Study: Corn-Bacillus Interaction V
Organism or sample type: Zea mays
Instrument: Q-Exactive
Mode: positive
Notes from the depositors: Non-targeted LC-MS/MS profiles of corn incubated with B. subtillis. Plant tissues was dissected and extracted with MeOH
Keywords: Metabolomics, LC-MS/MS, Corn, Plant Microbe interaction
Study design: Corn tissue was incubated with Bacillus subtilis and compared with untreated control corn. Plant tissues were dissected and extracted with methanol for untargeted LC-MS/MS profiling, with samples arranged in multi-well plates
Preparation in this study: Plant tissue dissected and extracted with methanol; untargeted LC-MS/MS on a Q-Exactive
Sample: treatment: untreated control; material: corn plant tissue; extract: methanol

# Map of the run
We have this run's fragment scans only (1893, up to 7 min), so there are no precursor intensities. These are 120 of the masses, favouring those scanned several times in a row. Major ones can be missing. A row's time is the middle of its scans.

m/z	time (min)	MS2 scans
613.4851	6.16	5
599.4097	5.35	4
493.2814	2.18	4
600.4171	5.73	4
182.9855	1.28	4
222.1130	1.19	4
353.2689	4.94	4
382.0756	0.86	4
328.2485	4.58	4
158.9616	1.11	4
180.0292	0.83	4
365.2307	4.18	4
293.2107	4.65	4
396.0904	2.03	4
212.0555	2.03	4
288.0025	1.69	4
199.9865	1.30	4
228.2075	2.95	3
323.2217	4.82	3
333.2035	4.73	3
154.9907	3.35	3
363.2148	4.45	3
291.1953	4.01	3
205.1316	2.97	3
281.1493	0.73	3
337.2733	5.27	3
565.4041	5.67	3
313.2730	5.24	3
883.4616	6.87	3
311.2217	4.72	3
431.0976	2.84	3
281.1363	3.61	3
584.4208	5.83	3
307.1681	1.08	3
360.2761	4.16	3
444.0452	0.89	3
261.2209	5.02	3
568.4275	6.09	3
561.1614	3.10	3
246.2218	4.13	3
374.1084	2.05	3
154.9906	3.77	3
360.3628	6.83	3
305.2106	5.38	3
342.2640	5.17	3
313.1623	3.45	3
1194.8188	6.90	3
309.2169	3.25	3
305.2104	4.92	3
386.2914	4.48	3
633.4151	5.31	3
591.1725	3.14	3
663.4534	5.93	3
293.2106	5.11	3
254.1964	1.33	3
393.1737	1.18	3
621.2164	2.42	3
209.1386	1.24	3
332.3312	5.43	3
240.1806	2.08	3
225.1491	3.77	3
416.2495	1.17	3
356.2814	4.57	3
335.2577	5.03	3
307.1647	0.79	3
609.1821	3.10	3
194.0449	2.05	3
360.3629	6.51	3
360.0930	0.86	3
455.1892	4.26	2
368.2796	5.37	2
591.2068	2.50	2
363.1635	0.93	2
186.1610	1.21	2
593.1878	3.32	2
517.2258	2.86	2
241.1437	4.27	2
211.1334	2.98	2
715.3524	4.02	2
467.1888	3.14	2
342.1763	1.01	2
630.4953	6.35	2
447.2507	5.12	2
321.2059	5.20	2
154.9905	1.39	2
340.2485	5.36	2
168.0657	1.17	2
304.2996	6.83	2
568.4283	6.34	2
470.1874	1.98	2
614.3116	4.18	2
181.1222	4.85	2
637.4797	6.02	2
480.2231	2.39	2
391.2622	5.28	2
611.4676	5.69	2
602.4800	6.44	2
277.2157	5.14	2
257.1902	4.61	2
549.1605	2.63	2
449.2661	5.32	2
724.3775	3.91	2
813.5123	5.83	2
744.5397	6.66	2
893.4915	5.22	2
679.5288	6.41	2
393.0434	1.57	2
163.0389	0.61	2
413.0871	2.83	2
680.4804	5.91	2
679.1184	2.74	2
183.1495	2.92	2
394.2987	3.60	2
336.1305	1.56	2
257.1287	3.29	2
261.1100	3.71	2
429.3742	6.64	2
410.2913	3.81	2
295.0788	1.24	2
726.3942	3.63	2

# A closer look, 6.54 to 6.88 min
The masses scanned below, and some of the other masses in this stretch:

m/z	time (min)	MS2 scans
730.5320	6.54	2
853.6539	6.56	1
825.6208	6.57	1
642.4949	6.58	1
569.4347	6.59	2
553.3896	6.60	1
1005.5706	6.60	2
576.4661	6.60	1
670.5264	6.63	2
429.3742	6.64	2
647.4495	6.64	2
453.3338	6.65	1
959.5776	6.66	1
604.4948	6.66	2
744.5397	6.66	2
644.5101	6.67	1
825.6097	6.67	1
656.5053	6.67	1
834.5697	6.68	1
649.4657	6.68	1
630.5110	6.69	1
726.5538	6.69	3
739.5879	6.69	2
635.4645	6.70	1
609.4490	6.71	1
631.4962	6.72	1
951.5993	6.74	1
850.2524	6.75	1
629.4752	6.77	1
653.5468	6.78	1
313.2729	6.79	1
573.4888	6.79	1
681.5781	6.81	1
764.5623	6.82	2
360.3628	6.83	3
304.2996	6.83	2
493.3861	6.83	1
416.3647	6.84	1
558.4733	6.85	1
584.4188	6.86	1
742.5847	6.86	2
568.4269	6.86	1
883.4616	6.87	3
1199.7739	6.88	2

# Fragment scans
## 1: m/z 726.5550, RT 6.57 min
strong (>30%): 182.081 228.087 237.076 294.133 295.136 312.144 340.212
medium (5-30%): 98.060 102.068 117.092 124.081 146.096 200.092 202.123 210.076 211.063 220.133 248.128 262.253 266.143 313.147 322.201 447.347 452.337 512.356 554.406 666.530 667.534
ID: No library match. Formula: undetermined. Fragments with one fitting formula: 146.096 C10H12N+, 98.060 C5H8NO+.

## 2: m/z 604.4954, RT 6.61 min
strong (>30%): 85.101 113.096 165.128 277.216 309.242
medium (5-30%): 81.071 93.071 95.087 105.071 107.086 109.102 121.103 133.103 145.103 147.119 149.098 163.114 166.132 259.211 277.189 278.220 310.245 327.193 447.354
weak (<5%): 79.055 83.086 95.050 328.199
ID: Best ion formula, uncertain: C37H66NO5+.

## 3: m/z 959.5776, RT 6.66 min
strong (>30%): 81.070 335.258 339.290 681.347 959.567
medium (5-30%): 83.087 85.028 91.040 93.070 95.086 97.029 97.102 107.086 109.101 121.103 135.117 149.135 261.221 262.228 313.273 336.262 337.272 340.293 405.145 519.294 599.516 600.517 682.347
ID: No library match. Formula: undetermined. Fragments with one fitting formula: 135.117 C10H15+, 109.101 C8H13+, 95.086 C7H11+, 93.070 C7H9+, 81.070 C6H9+.

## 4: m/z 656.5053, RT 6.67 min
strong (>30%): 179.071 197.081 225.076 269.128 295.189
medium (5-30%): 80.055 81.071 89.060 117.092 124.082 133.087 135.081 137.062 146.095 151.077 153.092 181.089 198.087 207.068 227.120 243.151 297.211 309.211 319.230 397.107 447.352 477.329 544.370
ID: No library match. Formula: undetermined. Fragments with one fitting formula: 135.081 C9H11O+, 117.092 C6H13O2+, 89.060 C4H9O2+, 81.071 C6H9+.

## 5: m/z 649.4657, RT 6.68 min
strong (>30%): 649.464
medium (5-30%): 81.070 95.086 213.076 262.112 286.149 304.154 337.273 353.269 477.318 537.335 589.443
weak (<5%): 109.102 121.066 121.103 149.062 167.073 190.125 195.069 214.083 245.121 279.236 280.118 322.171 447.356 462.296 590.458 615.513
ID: Assigned product ions: 589.443 C34H62NaO6+, 477.318 C26H46NaO6+, 353.269 C21H37O4+, 213.076 C10H13O5+, 95.086 C7H11+, 81.070 C6H9+. Best ion formula, uncertain: C36H66NaO8+.

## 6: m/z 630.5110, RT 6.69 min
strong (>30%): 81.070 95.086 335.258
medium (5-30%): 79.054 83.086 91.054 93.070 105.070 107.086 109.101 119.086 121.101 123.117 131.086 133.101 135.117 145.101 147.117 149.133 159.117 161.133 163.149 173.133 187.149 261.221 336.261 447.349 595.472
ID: Assigned product ions: 335.258 C21H35O3+, 95.086 C7H11+, 81.070 C6H9+. DG 18:3_18:3, C39H64O5, [M+NH4]+; diacylglycerol by its class-specific fragments. Chain lengths come from the fragments; sn-positions and double-bond positions are open.

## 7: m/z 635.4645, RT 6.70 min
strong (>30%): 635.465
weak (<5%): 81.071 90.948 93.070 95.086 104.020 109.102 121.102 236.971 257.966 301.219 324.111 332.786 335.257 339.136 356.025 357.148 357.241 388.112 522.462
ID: Appears at about the same time as scan 6, and the two masses fit one molecule, C39H64O5, as [M+NH4]+ there and [M+Na]+ here. The ion is then C39H64NaO5+.

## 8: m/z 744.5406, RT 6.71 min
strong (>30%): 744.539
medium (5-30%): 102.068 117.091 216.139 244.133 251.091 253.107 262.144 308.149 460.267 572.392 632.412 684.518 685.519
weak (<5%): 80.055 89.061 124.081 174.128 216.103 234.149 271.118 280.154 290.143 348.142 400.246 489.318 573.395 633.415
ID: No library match. Formula: undetermined. Losses from the precursor: C2H4O2 to 684.518. Fragments with one fitting formula: 174.128 C12H16N+, 117.091 C6H13O2+.

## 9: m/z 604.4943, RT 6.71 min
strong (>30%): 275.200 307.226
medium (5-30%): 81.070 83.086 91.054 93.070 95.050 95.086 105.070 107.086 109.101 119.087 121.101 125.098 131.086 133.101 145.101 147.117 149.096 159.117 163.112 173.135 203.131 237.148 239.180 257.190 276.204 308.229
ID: Best ion formula, uncertain: C37H66NO5+. A better scan would help confirm this. Confidence 0.73.

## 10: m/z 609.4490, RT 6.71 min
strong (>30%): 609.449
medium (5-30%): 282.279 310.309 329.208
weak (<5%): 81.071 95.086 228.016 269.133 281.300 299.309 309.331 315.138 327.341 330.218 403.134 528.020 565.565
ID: The ion is C37H62NaO5+. This ion alone may not settle the call.

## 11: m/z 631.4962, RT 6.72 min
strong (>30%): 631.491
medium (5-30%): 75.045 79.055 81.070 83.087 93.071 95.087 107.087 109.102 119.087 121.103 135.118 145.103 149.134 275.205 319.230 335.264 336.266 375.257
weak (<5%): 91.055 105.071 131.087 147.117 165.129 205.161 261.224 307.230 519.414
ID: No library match. Formula: undetermined. Fragments with one fitting formula: 147.117 C11H15+, 91.055 C7H7+, 81.070 C6H9+, 79.055 C6H7+.

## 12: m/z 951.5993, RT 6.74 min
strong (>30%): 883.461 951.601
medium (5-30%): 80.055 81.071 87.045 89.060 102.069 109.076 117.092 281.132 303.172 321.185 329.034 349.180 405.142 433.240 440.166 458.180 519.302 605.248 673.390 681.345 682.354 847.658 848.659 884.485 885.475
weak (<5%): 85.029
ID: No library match. Formula: undetermined. Fragments with one fitting formula: 109.076 C6H9N2+, 89.060 C4H9O2+, 87.045 C4H7O2+, 85.029 C4H5O2+, 81.071 C6H9+.

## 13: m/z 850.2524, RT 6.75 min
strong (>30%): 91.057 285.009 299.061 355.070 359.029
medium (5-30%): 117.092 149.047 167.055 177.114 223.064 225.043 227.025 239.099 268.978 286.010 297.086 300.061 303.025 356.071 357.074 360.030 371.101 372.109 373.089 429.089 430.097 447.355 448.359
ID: Likely siloxane background ion. Confidence 0.95.

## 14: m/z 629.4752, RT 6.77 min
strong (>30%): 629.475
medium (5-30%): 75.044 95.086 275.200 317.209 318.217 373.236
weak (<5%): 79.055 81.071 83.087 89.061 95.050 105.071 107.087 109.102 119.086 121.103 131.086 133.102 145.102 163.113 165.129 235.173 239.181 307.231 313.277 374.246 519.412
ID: Best ion formula, uncertain: C37H66NaO6+.

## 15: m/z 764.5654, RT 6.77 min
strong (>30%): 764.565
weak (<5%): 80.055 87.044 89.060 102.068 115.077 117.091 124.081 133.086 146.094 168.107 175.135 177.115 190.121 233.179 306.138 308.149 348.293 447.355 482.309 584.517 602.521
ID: Best ion formula, uncertain: C42H79NNaO9+. A better scan would help confirm this. Confidence 0.80.

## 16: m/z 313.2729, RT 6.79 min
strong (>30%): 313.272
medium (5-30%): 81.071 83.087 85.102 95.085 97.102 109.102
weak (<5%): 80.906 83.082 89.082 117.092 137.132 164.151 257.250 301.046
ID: The ion is C19H37O3+. A better scan would help confirm this. Confidence 0.97.

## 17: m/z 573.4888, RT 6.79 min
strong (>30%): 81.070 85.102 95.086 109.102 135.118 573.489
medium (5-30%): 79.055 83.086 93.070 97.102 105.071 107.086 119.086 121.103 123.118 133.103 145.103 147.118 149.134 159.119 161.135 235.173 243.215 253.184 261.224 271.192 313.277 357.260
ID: Best ion formula, uncertain: C37H65O4+. Confidence 0.82.

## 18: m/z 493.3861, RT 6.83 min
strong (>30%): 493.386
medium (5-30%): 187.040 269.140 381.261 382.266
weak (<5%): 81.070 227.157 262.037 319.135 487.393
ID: Best ion formula, uncertain: C28H54NaO5+. A better scan would help confirm this. Confidence 0.81.
Structure candidates for C28H54O5 [M+Na]+, most likely first: 0.10 hexadecyl 2-(2-octan-4-yloxy-2-oxoethoxy)acetate, CCCCCCCCCCCCCCCCOC(=O)COCC(=O)OC(CCC)CCCC | 0.90 something else

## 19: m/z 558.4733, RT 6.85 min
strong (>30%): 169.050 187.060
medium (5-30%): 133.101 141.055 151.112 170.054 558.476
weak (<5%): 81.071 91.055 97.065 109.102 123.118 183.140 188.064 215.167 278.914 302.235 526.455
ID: Assigned product ions: 187.060 C8H11O5+, 169.050 C8H9O4+, 141.055 C7H9O3+. Ion C32H64NO6+, likely [M+NH4]+ of C32H60O6; structure open. Confidence 0.82.

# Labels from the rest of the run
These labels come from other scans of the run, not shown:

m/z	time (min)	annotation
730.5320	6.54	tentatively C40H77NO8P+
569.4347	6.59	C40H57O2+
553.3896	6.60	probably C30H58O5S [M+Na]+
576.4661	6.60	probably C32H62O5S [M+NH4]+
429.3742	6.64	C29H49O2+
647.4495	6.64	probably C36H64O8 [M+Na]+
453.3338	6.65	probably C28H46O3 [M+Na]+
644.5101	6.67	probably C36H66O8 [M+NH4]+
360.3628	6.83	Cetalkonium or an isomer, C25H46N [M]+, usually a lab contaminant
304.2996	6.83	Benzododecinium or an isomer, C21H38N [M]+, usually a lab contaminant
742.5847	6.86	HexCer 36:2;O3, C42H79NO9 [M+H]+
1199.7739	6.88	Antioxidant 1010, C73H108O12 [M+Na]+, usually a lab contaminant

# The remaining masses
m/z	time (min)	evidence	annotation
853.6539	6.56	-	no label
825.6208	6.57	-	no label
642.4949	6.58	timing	probably [M+NH4]+ of the molecule that gives 647.4495 (C36H64O8)
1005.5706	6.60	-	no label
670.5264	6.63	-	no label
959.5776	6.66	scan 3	no label
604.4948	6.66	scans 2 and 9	tentatively C37H66NO5+
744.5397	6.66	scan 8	no label
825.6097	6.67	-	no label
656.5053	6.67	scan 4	no label
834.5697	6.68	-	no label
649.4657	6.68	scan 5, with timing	probably [M+Na]+ of the molecule that gives 644.5101 (C36H66O8)
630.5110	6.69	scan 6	DG 18:3_18:3, C39H64O5 [M+NH4]+
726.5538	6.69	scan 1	no label
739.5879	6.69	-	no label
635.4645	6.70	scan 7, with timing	probably [M+Na]+ of the molecule that gives 630.5110 (DG 18:3_18:3)
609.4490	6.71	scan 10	probably C37H62NaO5+
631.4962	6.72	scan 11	no label
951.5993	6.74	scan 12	no label
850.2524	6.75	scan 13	probably a siloxane background ion
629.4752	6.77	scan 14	tentatively C37H66NaO6+
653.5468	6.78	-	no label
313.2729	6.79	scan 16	probably C19H37O3+
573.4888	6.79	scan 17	tentatively C37H65O4+
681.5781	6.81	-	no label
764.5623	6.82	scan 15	tentatively C42H79NNaO9+
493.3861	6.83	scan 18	tentatively C28H54NaO5+
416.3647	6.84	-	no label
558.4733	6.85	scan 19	probably C32H60O6 [M+NH4]+
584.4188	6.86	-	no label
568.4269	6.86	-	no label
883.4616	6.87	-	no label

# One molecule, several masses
- At 6.64 min, 2 masses probably come from one molecule, C36H64O8: 647.4495 [M+Na]+ and 642.4949 [M+NH4]+.
- At 6.67 min, 2 masses probably come from one molecule, C36H66O8: 644.5101 [M+NH4]+ and 649.4657 [M+Na]+.
- At 6.69 min, 2 masses probably come from one molecule, DG 18:3_18:3 (C39H64O5): 630.5110 [M+NH4]+ and 635.4645 [M+Na]+.